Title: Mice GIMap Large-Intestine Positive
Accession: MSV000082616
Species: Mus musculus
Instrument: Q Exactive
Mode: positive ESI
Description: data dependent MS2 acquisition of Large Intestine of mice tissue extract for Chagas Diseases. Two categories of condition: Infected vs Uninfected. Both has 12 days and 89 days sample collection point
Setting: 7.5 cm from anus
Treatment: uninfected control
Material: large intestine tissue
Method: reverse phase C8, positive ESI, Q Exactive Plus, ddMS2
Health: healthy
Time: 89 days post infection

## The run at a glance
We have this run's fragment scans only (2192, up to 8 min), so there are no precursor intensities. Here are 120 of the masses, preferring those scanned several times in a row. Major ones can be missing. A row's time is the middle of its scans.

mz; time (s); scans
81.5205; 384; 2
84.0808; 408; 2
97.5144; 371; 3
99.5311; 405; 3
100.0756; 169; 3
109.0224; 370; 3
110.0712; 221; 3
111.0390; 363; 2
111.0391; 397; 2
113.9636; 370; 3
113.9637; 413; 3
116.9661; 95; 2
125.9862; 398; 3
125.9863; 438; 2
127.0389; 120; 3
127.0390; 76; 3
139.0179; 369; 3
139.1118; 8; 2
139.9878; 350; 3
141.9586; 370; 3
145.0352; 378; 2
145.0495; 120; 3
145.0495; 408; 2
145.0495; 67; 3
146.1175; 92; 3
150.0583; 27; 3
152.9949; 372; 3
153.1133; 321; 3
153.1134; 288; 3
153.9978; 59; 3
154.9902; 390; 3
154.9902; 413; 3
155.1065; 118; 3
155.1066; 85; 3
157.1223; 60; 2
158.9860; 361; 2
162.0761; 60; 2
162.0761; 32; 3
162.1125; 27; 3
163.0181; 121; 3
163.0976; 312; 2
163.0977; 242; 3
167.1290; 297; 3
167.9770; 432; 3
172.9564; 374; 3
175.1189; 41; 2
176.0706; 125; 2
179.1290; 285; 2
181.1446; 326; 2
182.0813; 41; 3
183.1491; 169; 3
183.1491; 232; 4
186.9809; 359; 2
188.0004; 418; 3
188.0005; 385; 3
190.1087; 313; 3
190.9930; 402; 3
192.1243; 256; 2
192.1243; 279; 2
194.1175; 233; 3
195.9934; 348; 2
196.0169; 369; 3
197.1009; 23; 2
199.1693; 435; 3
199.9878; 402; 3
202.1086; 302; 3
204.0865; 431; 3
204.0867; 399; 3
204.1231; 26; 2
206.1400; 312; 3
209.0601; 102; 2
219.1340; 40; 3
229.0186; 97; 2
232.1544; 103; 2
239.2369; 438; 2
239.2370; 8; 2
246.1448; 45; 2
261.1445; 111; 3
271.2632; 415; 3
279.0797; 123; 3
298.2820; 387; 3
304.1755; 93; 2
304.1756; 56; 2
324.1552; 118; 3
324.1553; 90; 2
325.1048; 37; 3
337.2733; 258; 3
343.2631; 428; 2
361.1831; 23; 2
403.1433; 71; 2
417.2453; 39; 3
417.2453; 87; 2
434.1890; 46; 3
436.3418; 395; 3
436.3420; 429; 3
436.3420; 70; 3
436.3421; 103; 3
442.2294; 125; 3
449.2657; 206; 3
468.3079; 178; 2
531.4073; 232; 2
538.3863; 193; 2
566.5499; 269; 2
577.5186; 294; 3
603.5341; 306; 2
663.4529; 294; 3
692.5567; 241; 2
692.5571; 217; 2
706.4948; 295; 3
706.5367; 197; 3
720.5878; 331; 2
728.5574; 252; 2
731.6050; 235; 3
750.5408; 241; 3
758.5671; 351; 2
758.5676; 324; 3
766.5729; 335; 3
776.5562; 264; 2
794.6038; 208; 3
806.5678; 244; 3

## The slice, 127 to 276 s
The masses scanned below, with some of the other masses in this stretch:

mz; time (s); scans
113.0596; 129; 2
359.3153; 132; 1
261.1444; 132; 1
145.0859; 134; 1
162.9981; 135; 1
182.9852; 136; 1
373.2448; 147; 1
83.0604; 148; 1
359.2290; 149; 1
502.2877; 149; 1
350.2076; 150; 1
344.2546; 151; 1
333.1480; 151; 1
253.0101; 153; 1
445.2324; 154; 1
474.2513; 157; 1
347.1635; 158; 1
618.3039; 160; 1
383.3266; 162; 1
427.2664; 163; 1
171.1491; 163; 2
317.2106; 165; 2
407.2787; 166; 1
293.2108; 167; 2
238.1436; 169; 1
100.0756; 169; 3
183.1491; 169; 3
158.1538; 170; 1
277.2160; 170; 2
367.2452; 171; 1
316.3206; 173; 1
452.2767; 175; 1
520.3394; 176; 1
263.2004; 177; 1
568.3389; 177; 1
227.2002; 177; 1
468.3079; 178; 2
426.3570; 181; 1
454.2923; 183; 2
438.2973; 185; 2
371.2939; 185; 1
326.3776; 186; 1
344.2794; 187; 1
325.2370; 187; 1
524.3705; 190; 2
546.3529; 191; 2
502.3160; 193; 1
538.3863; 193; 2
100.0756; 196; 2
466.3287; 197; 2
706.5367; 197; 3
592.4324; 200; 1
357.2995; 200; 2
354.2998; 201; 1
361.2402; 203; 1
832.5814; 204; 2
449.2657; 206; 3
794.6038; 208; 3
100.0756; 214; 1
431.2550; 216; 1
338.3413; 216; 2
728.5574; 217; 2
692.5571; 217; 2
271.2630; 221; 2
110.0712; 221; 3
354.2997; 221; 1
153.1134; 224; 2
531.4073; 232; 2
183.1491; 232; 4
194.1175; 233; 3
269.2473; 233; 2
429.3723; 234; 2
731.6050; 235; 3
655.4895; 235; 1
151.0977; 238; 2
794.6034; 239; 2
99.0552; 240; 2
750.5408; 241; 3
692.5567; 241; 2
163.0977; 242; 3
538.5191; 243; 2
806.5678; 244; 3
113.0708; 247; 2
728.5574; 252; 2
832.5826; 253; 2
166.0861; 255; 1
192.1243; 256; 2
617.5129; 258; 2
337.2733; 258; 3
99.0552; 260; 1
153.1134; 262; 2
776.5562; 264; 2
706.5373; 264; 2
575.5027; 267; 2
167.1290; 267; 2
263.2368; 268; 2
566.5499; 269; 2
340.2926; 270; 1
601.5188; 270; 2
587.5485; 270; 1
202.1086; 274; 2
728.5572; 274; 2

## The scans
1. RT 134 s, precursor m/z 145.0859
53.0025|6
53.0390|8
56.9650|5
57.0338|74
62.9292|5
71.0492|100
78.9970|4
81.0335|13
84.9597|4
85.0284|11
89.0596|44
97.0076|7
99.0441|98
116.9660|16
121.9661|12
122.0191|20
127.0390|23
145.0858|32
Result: Composition C7H13O3+; not identified further.
Peaks:
53.0025 C3HO+
53.0390 C4H5+ loss of C3H8O3
57.0338 C3H5O+ loss of C4H8O2
71.0492 C4H7O+ loss of C3H6O2
81.0335 C5H5O+
85.0284 C4H5O2+ loss of C3H8O
89.0596 C4H9O2+ loss of C3H4O
99.0441 C5H7O2+ loss of C2H6O
145.0858 C7H13O3+ precursor
Possible structures (probability):
1-butyrylglycerol, CCCC(=O)OCC(O)CO as [M+H-H2O]+ (21%)
3-oxopropyl butanoate, CCCC(=O)OCCC=O as [M+H]+ (3%)
not listed (76%)

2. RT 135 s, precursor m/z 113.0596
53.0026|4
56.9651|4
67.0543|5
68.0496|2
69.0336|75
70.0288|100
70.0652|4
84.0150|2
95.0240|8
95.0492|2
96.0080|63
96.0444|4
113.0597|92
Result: Composition C6H9O2+; not identified further.

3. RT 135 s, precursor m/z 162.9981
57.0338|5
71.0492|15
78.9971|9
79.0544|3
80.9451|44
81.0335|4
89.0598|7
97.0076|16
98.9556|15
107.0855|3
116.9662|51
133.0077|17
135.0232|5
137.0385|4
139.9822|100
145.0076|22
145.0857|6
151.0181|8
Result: Reads as inorganic or metal-containing ion. A better scan would help confirm this.

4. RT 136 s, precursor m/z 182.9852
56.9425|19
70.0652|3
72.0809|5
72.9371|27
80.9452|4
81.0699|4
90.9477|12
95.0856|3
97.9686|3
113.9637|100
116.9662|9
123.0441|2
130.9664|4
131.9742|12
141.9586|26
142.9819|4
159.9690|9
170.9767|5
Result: Reads as inorganic or metal-containing ion.

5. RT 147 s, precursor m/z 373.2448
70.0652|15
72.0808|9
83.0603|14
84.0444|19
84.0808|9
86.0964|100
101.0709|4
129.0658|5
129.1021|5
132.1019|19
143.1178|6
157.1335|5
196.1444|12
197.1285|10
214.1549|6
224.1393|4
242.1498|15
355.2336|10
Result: C17H33N4O5+; most likely C17H32N4O5 as [M+H]+. No structure assigned.
Peaks:
70.0652 C4H8N+
72.0808 C4H10N+
83.0603 C4H7N2+
84.0444 C4H6NO+
84.0808 C5H10N+
86.0964 C5H12N+
101.0709 C4H9N2O+
129.0658 C5H9N2O2+
129.1021 C6H13N2O+
132.1019 C6H14NO2+
143.1178 C7H15N2O+
157.1335 C8H17N2O+
196.1444 C10H18N3O+
197.1285 C10H17N2O2+
214.1549 C10H20N3O2+
242.1498 C11H20N3O3+
355.2336 C17H31N4O4+ loss of H2O
Possible structures for C17H32N4O5 [M+H]+ (probability):
Gln-Ile-Leu, CCC(C)C(NC(=O)C(N)CCC(N)=O)C(=O)NC(CC(C)C)C(=O)O (8%)
Gln-Leu-Ile, CCC(C)C(NC(=O)C(CC(C)C)NC(=O)C(N)CCC(N)=O)C(=O)O (5%)
Gln-Leu-Leu, CC(C)CC(NC(=O)C(CC(C)C)NC(=O)C(N)CCC(N)=O)C(=O)O (5%)
not listed (82%)

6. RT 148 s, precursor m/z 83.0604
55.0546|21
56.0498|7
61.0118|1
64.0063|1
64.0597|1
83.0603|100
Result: C4H7N2+; most likely C4H6N2 as [M+H]+. No structure assigned.

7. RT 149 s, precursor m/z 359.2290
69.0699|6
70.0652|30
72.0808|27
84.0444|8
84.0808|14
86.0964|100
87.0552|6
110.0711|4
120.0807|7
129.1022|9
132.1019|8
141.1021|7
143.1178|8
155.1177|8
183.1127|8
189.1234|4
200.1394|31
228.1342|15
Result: Tentatively Leu-Asn-Ile, CCC(C)C(NC(=O)C(CC(N)=O)NC(=O)C(N)CC(C)C)C(=O)O or a related isomer (C16H30N4O5, [M+H]+).
Peaks:
69.0699 C5H9+
70.0652 C4H8N+
72.0808 C4H10N+
84.0444 C4H6NO+
84.0808 C5H10N+
86.0964 C5H12N+
87.0552 C3H7N2O+
110.0711 C5H8N3+
120.0807 C8H10N+
129.1022 C6H13N2O+
132.1019 C6H14NO2+
141.1021 C7H13N2O+
143.1178 C7H15N2O+
155.1177 C8H15N2O+
183.1127 C9H15N2O2+
189.1234 C8H17N2O3+
200.1394 C9H18N3O2+
228.1342 C10H18N3O3+
Possible structures for C16H30N4O5 [M+H]+ (probability):
Leu-Asn-Ile, CCC(C)C(NC(=O)C(CC(N)=O)NC(=O)C(N)CC(C)C)C(=O)O (16%)
Ile-Asn-Ile, CCC(C)C(N)C(=O)NC(CC(N)=O)C(=O)NC(C(=O)O)C(C)CC (12%)
Ile-Asn-Leu, CCC(C)C(N)C(=O)NC(CC(N)=O)C(=O)NC(CC(C)C)C(=O)O (7%)
Leu-Asn-Leu, CC(C)CC(N)C(=O)NC(CC(N)=O)C(=O)NC(CC(C)C)C(=O)O (6%)
not listed (59%)

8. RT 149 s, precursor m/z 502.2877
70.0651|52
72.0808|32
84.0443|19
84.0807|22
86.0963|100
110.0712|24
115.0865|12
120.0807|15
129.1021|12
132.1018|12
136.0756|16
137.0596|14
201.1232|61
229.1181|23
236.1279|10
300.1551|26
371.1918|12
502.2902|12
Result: C22H40N5O8+; most likely C22H39N5O8 as [M+H]+. No structure assigned.
Peaks:
70.0651 C4H8N+
72.0808 C4H10N+
84.0443 C4H6NO+
84.0807 C5H10N+
86.0963 C5H12N+
110.0712 C5H8N3+
115.0865 C5H11N2O+
120.0807 C8H10N+
129.1021 C6H13N2O+
132.1018 C6H14NO2+
136.0756 C8H10NO+
137.0596 C8H9O2+
201.1232 C9H17N2O3+
229.1181 C10H17N2O4+
236.1279 C13H18NO3+
300.1551 C13H22N3O5+
371.1918 C16H27N4O6+
502.2902 C22H40N5O8+ precursor

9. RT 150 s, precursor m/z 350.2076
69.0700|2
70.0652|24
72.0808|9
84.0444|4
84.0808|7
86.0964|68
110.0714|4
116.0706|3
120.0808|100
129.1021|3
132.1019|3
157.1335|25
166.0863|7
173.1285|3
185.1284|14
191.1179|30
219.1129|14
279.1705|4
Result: C18H28N3O4+; most likely C18H27N3O4 as [M+H]+. No structure assigned.
Peaks:
70.0652 C4H8N+
72.0808 C4H10N+
84.0444 C4H6NO+
84.0808 C5H10N+
86.0964 C5H12N+
110.0714 C5H8N3+
120.0808 C8H10N+
157.1335 C8H17N2O+
166.0863 C9H12NO2+
185.1284 C9H17N2O2+
191.1179 C11H15N2O+
219.1129 C12H15N2O2+
Possible structures for C18H27N3O4 [M+H]+ (probability):
Ala-Phe-Leu, CC(C)CC(NC(=O)C(Cc1ccccc1)NC(=O)C(C)N)C(=O)O (16%)
Ala-Phe-Ile, CCC(C)C(NC(=O)C(Cc1ccccc1)NC(=O)C(C)N)C(=O)O (12%)
not listed (72%)

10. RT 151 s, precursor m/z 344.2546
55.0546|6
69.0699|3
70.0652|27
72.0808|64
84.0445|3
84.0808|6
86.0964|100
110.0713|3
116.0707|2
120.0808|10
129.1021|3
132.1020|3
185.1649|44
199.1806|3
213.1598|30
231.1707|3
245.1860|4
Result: C17H34N3O4+; most likely C17H33N3O4 as [M+H]+. No structure assigned. Class: Polypeptides.
Peaks:
55.0546 C4H7+
70.0652 C4H8N+
72.0808 C4H10N+
84.0808 C5H10N+
86.0964 C5H12N+
120.0808 C8H10N+
185.1649 C10H21N2O+
213.1598 C11H21N2O2+
245.1860 C12H25N2O3+ loss of C5H9NO
Possible structures for C17H33N3O4 [M+H]+ (probability):
Val-Ile-Ile, CCC(C)C(NC(=O)C(NC(=O)C(N)C(C)C)C(C)CC)C(=O)O (6%)
Val-Ile-Leu, CCC(C)C(NC(=O)C(N)C(C)C)C(=O)NC(CC(C)C)C(=O)O (4%)
Val-Leu-Ile, CCC(C)C(NC(=O)C(CC(C)C)NC(=O)C(N)C(C)C)C(=O)O (3%)
not listed (87%)

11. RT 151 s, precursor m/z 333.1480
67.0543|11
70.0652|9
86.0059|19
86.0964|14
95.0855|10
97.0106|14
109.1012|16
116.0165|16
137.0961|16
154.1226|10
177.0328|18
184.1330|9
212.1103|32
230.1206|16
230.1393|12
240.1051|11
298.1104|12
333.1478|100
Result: Ion formula probably C14H25N2O5S+.
Peaks:
67.0543 C5H7+
70.0652 C4H8N+
86.0059 C3H4NS+
86.0964 C5H12N+
95.0855 C7H11+
97.0106 C5H5S+
109.1012 C8H13+
116.0165 C4H6NOS+
137.0961 C9H13O+
154.1226 C9H16NO+
184.1330 C10H18NO2+
212.1103 C11H18NOS+
230.1206 C11H20NO2S+
230.1393 C11H20NO4+
240.1051 C12H18NO2S+ loss of C2H7NO3
298.1104 C14H20NO4S+ loss of H2O + NH3
333.1478 C14H25N2O5S+ precursor

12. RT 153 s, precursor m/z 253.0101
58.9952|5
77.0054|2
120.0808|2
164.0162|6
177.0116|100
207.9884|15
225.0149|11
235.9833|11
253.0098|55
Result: Tentatively Oc1ccc2nc(C3=NC(O)CS3)sc2c1 (C10H8N2O2S2, [M+H]+).
Peaks:
58.9952 C2H3S+
164.0162 C8H6NOS+ loss of C2H3NOS
177.0116 C8H5N2OS+ loss of C2H4OS
207.9884 C9H6NOS2+ loss of CH3NO
225.0149 C9H9N2OS2+ loss of CO
235.9833 C10H6NO2S2+ loss of NH3
253.0098 C10H9N2O2S2+ precursor
Possible structures for C10H8N2O2S2 [M+H]+ (probability):
Oc1ccc2nc(C3=NC(O)CS3)sc2c1 (63%)
Oc1cccc2sc(C3=NC(O)CS3)nc12 (in silico) (3%)
not listed (34%)

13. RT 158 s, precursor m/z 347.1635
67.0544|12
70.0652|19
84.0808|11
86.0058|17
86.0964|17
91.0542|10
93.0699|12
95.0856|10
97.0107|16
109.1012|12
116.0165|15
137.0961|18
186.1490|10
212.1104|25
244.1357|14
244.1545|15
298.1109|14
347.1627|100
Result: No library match. Candidate ion formulas, none certain: C15H27N2O5S+, score 0.87. The first would be C15H26N2O5S as [M+H]+. If C15H27N2O5S+: peaks explained: 298.1109 C14H20NO4S+, 244.1545 C12H22NO4+, 244.1357 C12H22NO2S+, 212.1104 C11H18NOS+, 186.1490 C10H20NO2+, 137.0961 C9H13O+, 116.0165 C4H6NOS+, 109.1012 C8H13+, 97.0107 C5H5S+, 95.0856 C7H11+, 93.0699 C7H9+, 91.0542 C7H7+, 86.0964 C5H12N+, 86.0058 C3H4NS+, 84.0808 C5H10N+, 70.0652 C4H8N+, 67.0544 C5H7+.

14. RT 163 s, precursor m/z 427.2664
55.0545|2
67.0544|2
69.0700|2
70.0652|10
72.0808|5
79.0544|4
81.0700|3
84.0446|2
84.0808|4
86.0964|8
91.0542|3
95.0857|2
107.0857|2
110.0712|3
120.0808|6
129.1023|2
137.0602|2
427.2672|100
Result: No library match. Candidate ion formulas, none certain: C19H35N6O5+, score 0.32. Small ions: 137.0602 C8H9O2+, 129.1023 C6H13N2O+, 120.0808 C8H10N+, 110.0712 C5H8N3+, 107.0857 C8H11+, 95.0857 C7H11+, 91.0542 C7H7+, 86.0964 C5H12N+, 84.0808 C5H10N+, 84.0446 C4H6NO+, 81.0700 C6H9+, 79.0544 C6H7+, 72.0808 C4H10N+, 70.0652 C4H8N+, 69.0700 C5H9+, 67.0544 C5H7+, 55.0545 C4H7+. Possible markers: 120.0808 (phenylalanine immonium), 110.0712 (histidine immonium), 91.0542 (benzyl or tropylium).

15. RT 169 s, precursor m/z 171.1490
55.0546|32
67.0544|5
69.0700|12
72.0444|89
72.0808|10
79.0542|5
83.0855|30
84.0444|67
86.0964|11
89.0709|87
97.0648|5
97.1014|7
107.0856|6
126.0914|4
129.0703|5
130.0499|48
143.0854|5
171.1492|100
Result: C9H19N2O+; most likely C9H18N2O as [M+H]+. No structure assigned.
Peaks:
55.0546 C4H7+
67.0544 C5H7+
69.0700 C5H9+
72.0444 C3H6NO+ loss of C6H13N
72.0808 C4H10N+ loss of C5H9NO
79.0542 C6H7+
83.0855 C6H11+ loss of C3H8N2O
84.0444 C4H6NO+ loss of C5H13N
86.0964 C5H12N+ loss of C4H7NO
89.0709 C3H9N2O+ loss of C6H10
97.0648 C6H9O+ loss of C3H10N2
97.1014 C7H13+ loss of C2H6N2O
107.0856 C8H11+
126.0914 C7H12NO+ loss of C2H7N
171.1492 C9H19N2O+ precursor
Possible structures for C9H18N2O [M+H]+ (probability):
3-Cyclohexyl-1,1-dimethylurea, CN(C)C(=O)NC1CCCCC1 (14%)
not listed (86%)

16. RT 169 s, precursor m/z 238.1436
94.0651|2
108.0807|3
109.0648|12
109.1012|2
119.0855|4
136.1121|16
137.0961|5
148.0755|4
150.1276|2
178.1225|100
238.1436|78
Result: C13H20NO3+; most likely C13H19NO3 as [M+H]+. No structure assigned.
Peaks:
109.0648 C7H9O+
119.0855 C9H11+
136.1121 C9H14N+
137.0961 C9H13O+
178.1225 C11H16NO+ loss of C2H4O2
238.1436 C13H20NO3+ precursor

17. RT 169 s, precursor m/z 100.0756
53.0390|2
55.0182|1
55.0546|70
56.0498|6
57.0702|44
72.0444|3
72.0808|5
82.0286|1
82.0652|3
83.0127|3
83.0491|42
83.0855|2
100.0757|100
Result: Composition C5H10NO+; not identified further.
Peaks:
55.0546 C4H7+ loss of CH3NO
56.0498 C3H6N+ loss of C2H4O
57.0702 C4H9+ loss of HNCO
72.0444 C3H6NO+ loss of C2H4
72.0808 C4H10N+ loss of CO
82.0652 C5H8N+ loss of H2O
83.0491 C5H7O+ loss of NH3
100.0757 C5H10NO+ precursor

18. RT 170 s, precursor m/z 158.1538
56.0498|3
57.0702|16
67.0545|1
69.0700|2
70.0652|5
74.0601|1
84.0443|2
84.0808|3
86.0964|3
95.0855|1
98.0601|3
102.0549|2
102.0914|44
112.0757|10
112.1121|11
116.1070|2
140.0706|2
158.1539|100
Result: C9H20NO+; most likely C9H19NO as [M+H]+. No structure assigned.
Peaks:
56.0498 C3H6N+
57.0702 C4H9+
69.0700 C5H9+ loss of C4H11NO
70.0652 C4H8N+ loss of C5H12O
84.0808 C5H10N+ loss of C4H10O
86.0964 C5H12N+ loss of C4H8O
102.0914 C5H12NO+ loss of C4H8
112.1121 C7H14N+ loss of C2H6O
158.1539 C9H20NO+ precursor
Possible structures for C9H19NO [M+H]+ (probability):
N,N-dibutylformamide, CCCCN(C=O)CCCC (12%)
N-(2-methylpropyl)pentanamide, CCCCC(=O)NCC(C)C (4%)
not listed (84%)

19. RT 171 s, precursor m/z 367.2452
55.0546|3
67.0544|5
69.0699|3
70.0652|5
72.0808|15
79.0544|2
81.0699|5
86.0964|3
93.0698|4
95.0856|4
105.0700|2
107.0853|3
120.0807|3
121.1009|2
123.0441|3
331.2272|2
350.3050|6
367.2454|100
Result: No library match. Formula: undetermined. Small ions: 123.0441 C7H7O2+, 121.1009 C9H13+, 120.0807 C8H10N+, 107.0853 C8H11+, 105.0700 C8H9+, 95.0856 C7H11+, 93.0698 C7H9+, 86.0964 C5H12N+, 81.0699 C6H9+, 79.0544 C6H7+, 72.0808 C4H10N+, 70.0652 C4H8N+, 69.0699 C5H9+, 67.0544 C5H7+, 55.0546 C4H7+. Possible markers: 120.0807 (phenylalanine immonium), 86.0964 (leucine or isoleucine immonium), 70.0652 (proline immonium).

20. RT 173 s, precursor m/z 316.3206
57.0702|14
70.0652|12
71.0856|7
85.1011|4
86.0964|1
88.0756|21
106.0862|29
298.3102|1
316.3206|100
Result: Composition C19H42NO2+; not identified further.
Peaks:
57.0702 C4H9+
71.0856 C5H11+
85.1011 C6H13+
316.3206 C19H42NO2+ precursor

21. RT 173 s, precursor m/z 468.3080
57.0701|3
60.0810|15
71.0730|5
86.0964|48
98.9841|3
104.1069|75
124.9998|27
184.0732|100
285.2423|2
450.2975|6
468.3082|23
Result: Lipid: LPC 14:0 (C22H46NO7P, [M+H]+).
Peaks:
60.0810 C3H10N+
86.0964 C5H12N+
104.1069 C5H14NO+
124.9998 C2H6O4P+
184.0732 C5H15NO4P+
450.2975 C22H45NO6P+ loss of H2O
468.3082 C22H47NO7P+ precursor

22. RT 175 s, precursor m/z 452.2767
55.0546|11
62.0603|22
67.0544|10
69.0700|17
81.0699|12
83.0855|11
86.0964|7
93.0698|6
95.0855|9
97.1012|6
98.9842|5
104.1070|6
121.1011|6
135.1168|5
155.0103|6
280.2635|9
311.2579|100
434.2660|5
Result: LPE 16:1, C21H42NO7P, [M+H]+; lysophosphatidylethanolamine by its class-specific fragments.
Peaks:
55.0546 C4H7+
62.0603 C2H8NO+
67.0544 C5H7+
69.0700 C5H9+
81.0699 C6H9+
83.0855 C6H11+
93.0698 C7H9+
95.0855 C7H11+
97.1012 C7H13+
98.9842 H4O4P+
121.1011 C9H13+
135.1168 C10H15+
155.0103 C3H8O5P+
280.2635 C18H34NO+
311.2579 C19H35O3+
434.2660 C21H41NO6P+ loss of H2O

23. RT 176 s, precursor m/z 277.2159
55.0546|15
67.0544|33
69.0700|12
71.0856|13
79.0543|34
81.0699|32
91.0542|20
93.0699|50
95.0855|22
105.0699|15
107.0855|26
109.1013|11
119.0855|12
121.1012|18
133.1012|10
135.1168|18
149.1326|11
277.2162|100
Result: Composition C18H29O2+; not identified further.
Peaks:
55.0546 C4H7+
67.0544 C5H7+
69.0700 C5H9+
71.0856 C5H11+
79.0543 C6H7+
81.0699 C6H9+
91.0542 C7H7+
93.0699 C7H9+
95.0855 C7H11+
105.0699 C8H9+
107.0855 C8H11+
109.1013 C8H13+
119.0855 C9H11+
121.1012 C9H13+
133.1012 C10H13+
135.1168 C10H15+
149.1326 C11H17+
277.2162 C18H29O2+ precursor

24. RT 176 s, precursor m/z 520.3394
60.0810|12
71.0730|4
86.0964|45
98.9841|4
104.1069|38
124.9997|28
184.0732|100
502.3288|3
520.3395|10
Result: lysophosphatidylcholine; LPC 18:2; C26H50NO7P; [M+H]+.
Peaks:
60.0810 C3H10N+
86.0964 C5H12N+
104.1069 C5H14NO+
124.9997 C2H6O4P+
184.0732 C5H15NO4P+
520.3395 C26H51NO7P+ precursor

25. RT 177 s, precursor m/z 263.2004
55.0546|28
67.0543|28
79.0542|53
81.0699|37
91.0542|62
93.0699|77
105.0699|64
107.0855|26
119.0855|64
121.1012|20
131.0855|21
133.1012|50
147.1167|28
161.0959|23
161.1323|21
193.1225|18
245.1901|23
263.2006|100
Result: Composition C17H27O2+; not identified further.
Peaks:
55.0546 C4H7+
67.0543 C5H7+
79.0542 C6H7+
81.0699 C6H9+
91.0542 C7H7+
93.0699 C7H9+
105.0699 C8H9+
107.0855 C8H11+
119.0855 C9H11+
121.1012 C9H13+
131.0855 C10H11+
133.1012 C10H13+
147.1167 C11H15+
161.0959 C11H13O+
161.1323 C12H17+
193.1225 C12H17O2+ loss of C5H10
245.1901 C17H25O+ loss of H2O
263.2006 C17H27O2+ precursor

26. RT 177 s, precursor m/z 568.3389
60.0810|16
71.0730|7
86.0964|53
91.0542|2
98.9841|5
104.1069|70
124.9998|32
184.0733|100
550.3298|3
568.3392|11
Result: lysophosphatidylcholine; LPC 22:6; C30H50NO7P; [M+H]+.
Peaks:
60.0810 C3H10N+
86.0964 C5H12N+
98.9841 H4O4P+
104.1069 C5H14NO+
124.9998 C2H6O4P+
184.0733 C5H15NO4P+
568.3392 C30H51NO7P+ precursor

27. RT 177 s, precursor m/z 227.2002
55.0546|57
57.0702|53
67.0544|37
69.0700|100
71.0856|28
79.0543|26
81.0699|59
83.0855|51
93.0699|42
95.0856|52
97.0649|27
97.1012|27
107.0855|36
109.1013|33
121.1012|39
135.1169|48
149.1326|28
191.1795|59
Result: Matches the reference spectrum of FA 14:1: C14H26O2, ion [M+H]+.
Peaks:
55.0546 C4H7+
57.0702 C4H9+
67.0544 C5H7+
69.0700 C5H9+
71.0856 C5H11+
79.0543 C6H7+
81.0699 C6H9+
83.0855 C6H11+
93.0699 C7H9+
95.0856 C7H11+
97.0649 C6H9O+
97.1012 C7H13+
107.0855 C8H11+
109.1013 C8H13+
121.1012 C9H13+
149.1326 C11H17+
191.1795 C14H23+ loss of 2 H2O

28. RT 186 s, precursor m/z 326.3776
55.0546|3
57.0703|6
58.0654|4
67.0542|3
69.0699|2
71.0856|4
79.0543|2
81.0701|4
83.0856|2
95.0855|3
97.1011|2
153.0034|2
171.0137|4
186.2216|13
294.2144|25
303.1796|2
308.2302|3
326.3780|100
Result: Ion formula probably C22H48N+.

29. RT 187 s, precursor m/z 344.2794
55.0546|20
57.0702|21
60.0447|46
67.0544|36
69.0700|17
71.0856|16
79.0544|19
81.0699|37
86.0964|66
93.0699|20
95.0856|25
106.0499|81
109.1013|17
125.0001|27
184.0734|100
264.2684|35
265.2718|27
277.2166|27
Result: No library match. Formula: undetermined. Small ions: 109.1013 C8H13+, 106.0499 C3H8NO3+, 95.0856 C7H11+, 93.0699 C7H9+, 86.0964 C5H12N+, 81.0699 C6H9+, 79.0544 C6H7+, 71.0856 C5H11+, 69.0700 C5H9+, 67.0544 C5H7+, 60.0447 C2H6NO+, 57.0702 C4H9+, 55.0546 C4H7+.

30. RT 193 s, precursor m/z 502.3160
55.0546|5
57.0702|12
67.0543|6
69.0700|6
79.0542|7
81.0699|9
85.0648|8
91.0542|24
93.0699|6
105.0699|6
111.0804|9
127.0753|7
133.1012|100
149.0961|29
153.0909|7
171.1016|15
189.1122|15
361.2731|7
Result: Likely CCCc1ccc(C2OC(C(O)CO)C3OC(c4ccc(CCC)cc4)OC(CCC)C3O2)cc1 (C29H40O6, [M+NH4]+).
Peaks:
55.0546 C4H7+
57.0702 C4H9+
67.0543 C5H7+
69.0700 C5H9+
79.0542 C6H7+
81.0699 C6H9+
85.0648 C5H9O+
91.0542 C7H7+ benzyl/tropylium
93.0699 C7H9+
105.0699 C8H9+
111.0804 C7H11O+
127.0753 C7H11O2+
133.1012 C10H13+
149.0961 C10H13O+
153.0909 C9H13O2+
171.1016 C9H15O3+
189.1122 C9H17O4+
361.2731 C23H37O3+
Possible structures for C29H40O6 [M+NH4]+ (probability):
CCCc1ccc(C2OC(C(O)CO)C3OC(c4ccc(CCC)cc4)OC(CCC)C3O2)cc1 (80%)
not listed (20%)

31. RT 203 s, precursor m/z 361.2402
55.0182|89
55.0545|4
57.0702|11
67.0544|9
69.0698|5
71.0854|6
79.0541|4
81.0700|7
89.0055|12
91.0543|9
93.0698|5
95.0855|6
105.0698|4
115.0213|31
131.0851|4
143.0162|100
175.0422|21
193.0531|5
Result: Tentatively methyl 3-(3-dodecoxy-3-oxopropyl)sulfanylpropanoate, CCCCCCCCCCCCOC(=O)CCSCCC(=O)OC or a related isomer (C19H36O4S, [M+H]+). Class: Carboxylic acids and derivatives.
Peaks:
55.0182 C3H3O+
55.0545 C4H7+
57.0702 C4H9+
67.0544 C5H7+
69.0698 C5H9+
71.0854 C5H11+
79.0541 C6H7+
81.0700 C6H9+
89.0055 C3H5OS+
91.0543 C7H7+
93.0698 C7H9+
95.0855 C7H11+
105.0698 C8H9+
115.0213 C5H7OS+
143.0162 C6H7O2S+
175.0422 C7H11O3S+
193.0531 C7H13O4S+

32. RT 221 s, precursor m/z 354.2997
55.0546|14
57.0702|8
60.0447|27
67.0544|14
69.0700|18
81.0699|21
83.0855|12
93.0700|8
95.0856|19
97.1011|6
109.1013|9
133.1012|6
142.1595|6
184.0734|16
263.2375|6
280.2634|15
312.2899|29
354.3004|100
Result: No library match. Candidate ion formulas, none certain: C21H40NO3+, score 0.88. If C21H40NO3+: assigned ions: 312.2899 C19H38NO2+, 280.2634 C18H34NO+, 263.2375 C18H31O+, 142.1595 C9H20N+, 133.1012 C10H13+, 109.1013 C8H13+, 97.1011 C7H13+, 95.0856 C7H11+, 93.0700 C7H9+, 83.0855 C6H11+, 81.0699 C6H9+, 69.0700 C5H9+, 67.0544 C5H7+, 60.0447 C2H6NO+, 57.0702 C4H9+, 55.0546 C4H7+. Losses from the precursor: C2H2O to 312.2899, C3H9NO2 to 263.2375.

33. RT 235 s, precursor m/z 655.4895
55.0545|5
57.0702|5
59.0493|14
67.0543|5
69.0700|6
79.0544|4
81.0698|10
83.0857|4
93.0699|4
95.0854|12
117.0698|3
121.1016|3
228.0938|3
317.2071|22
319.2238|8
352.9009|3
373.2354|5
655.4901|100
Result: Ion formula probably C39H68NaO6+.
Peaks:
55.0545 C4H7+
57.0702 C4H9+
59.0493 C3H7O+
67.0543 C5H7+
69.0700 C5H9+
79.0544 C6H7+
81.0698 C6H9+
83.0857 C6H11+
93.0699 C7H9+
95.0854 C7H11+
117.0698 C9H9+
121.1016 C9H13+
319.2238 C18H32NaO3+
373.2354 C21H34NaO4+
655.4901 C39H68NaO6+ precursor

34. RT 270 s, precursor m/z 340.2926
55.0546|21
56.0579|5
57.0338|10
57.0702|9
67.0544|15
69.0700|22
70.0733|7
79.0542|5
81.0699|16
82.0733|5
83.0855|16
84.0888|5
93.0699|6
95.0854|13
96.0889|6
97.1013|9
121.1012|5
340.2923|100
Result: Likely the lipid MG 18:1 (C21H40O4, [M+H-H2O]+). What was isolated is the M+1 isotope of that ion.

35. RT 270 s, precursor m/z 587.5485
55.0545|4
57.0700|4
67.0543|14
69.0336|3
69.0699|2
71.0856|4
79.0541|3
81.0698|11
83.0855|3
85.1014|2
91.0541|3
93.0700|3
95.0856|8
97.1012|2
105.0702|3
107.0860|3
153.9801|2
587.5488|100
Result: Tentatively N-[2-(hexadecanoylamino)ethyl]octadecanamide, CCCCCCCCCCCCCCCCCC(=O)NCCNC(=O)CCCCCCCCCCCCCCC or a related isomer (C36H72N2O2, [M+Na]+). Another ion of the same compound would help confirm this.
Peaks:
55.0545 C4H7+
57.0700 C4H9+
67.0543 C5H7+
69.0336 C4H5O+
69.0699 C5H9+
71.0856 C5H11+
79.0541 C6H7+
81.0698 C6H9+
83.0855 C6H11+
85.1014 C6H13+
91.0541 C7H7+
93.0700 C7H9+
95.0856 C7H11+
97.1012 C7H13+
105.0702 C8H9+
107.0860 C8H11+
587.5488 C36H72N2NaO2+ precursor

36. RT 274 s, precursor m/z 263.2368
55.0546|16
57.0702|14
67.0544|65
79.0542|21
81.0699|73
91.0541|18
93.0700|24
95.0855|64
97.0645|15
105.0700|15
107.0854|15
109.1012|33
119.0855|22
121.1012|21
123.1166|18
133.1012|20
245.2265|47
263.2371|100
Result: Composition C18H31O+; not identified further.
Peaks:
55.0546 C4H7+
57.0702 C4H9+
67.0544 C5H7+
79.0542 C6H7+
81.0699 C6H9+
91.0541 C7H7+
93.0700 C7H9+
95.0855 C7H11+
97.0645 C6H9O+
105.0700 C8H9+
107.0854 C8H11+
109.1012 C8H13+
119.0855 C9H11+
121.1012 C9H13+
123.1166 C9H15+
133.1012 C10H13+
245.2265 C18H29+ loss of H2O
263.2371 C18H31O+ precursor

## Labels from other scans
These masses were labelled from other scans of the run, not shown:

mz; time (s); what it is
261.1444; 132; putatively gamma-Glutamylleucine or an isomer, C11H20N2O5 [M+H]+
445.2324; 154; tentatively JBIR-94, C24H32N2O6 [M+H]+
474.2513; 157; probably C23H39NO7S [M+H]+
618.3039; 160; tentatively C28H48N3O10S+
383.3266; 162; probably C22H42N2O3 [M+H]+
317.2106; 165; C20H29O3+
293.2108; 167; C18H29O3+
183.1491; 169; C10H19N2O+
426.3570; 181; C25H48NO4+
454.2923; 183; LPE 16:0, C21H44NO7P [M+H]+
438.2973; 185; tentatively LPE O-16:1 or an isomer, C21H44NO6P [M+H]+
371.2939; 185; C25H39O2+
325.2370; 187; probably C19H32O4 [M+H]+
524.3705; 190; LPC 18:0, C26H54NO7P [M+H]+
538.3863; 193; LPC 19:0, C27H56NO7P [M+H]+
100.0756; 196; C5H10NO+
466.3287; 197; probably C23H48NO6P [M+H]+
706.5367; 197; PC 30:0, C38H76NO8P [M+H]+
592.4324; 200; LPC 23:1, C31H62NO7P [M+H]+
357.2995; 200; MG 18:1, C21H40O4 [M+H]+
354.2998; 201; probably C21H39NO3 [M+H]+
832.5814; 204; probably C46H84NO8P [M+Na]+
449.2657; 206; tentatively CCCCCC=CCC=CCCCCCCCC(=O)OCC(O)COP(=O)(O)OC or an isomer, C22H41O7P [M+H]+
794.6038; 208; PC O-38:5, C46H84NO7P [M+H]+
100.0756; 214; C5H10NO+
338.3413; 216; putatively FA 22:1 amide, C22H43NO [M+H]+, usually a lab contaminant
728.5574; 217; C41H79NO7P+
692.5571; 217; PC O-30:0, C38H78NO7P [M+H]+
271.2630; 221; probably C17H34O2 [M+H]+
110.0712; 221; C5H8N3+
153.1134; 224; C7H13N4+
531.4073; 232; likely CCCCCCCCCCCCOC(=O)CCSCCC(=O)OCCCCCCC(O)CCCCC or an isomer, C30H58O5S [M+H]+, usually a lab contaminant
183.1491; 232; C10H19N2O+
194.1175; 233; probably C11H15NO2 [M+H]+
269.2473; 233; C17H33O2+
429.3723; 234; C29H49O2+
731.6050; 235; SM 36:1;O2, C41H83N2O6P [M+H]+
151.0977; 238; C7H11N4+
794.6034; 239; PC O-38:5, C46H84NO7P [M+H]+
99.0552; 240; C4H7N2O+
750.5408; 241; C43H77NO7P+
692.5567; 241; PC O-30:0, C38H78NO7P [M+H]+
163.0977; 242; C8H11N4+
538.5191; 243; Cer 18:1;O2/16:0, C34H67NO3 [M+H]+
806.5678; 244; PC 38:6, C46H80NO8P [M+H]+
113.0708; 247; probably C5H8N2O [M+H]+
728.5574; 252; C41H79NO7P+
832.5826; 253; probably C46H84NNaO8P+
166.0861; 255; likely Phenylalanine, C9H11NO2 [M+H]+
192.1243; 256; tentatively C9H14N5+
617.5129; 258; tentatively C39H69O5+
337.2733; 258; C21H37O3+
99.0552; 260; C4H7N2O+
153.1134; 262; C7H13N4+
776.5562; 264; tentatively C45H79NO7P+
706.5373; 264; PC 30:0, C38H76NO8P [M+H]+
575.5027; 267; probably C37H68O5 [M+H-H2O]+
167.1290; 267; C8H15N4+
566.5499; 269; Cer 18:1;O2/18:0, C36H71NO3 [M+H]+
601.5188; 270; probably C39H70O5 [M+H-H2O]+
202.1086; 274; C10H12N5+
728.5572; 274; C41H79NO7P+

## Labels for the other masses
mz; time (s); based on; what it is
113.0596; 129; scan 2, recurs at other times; probably C6H9O2+ (perhaps background, or a peak's tail)
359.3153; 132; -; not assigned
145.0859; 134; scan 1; C7H13O3+
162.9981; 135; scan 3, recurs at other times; probably an inorganic or metal-containing ion (perhaps background, or a peak's tail)
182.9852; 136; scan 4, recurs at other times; probably an inorganic or metal-containing ion (perhaps background, or a peak's tail)
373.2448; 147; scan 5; probably C17H32N4O5 [M+H]+
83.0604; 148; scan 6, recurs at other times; probably C4H6N2 [M+H]+ (perhaps background, or a peak's tail)
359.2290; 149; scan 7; tentatively Leu-Asn-Ile or an isomer, C16H30N4O5 [M+H]+
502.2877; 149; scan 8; probably C22H39N5O8 [M+H]+
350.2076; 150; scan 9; probably C18H27N3O4 [M+H]+
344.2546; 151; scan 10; probably C17H33N3O4 [M+H]+
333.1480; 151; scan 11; tentatively C14H25N2O5S+
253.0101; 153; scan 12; tentatively Oc1ccc2nc(C3=NC(O)CS3)sc2c1, C10H8N2O2S2 [M+H]+
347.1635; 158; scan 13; not assigned
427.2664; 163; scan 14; not assigned
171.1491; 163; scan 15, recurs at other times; probably C9H18N2O [M+H]+ (perhaps background, or a peak's tail)
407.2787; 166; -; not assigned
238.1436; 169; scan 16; probably C13H19NO3 [M+H]+
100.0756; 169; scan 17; C5H10NO+
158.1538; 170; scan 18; probably C9H19NO [M+H]+
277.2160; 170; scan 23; C18H29O2+
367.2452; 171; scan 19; not assigned
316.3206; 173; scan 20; C19H42NO2+
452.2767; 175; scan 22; LPE 16:1, C21H42NO7P [M+H]+
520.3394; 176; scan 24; LPC 18:2, C26H50NO7P [M+H]+
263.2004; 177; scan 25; C17H27O2+
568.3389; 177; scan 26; LPC 22:6, C30H50NO7P [M+H]+
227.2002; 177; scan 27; putatively FA 14:1, C14H26O2 [M+H]+
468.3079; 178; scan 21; LPC 14:0, C22H46NO7P [M+H]+
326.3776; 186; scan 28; tentatively C22H48N+
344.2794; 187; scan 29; not assigned
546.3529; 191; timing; probably [M+Na]+ of the molecule that gives 524.3705 (LPC 18:0)
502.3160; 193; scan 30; likely CCCc1ccc(C2OC(C(O)CO)C3OC(c4ccc(CCC)cc4)OC(CCC)C3O2)cc1, C29H40O6 [M+NH4]+
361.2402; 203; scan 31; tentatively methyl 3-(3-dodecoxy-3-oxopropyl)sulfanylpropanoate or an isomer, C19H36O4S [M+H]+, usually a lab contaminant
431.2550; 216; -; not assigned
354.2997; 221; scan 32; not assigned
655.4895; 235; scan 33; tentatively C39H68NaO6+
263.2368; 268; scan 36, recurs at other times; C18H31O+ (perhaps background, or a peak's tail)
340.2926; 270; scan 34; perhaps an isotope peak of C21H39O3+
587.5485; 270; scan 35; tentatively N-[2-(hexadecanoylamino)ethyl]octadecanamide or an isomer, C36H72N2O2 [M+Na]+, usually a lab contaminant

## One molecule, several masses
- At 190 s, 2 masses probably come from one molecule, LPC 18:0 (C26H54NO7P): 524.3705 [M+H]+ and 546.3529 [M+Na]+.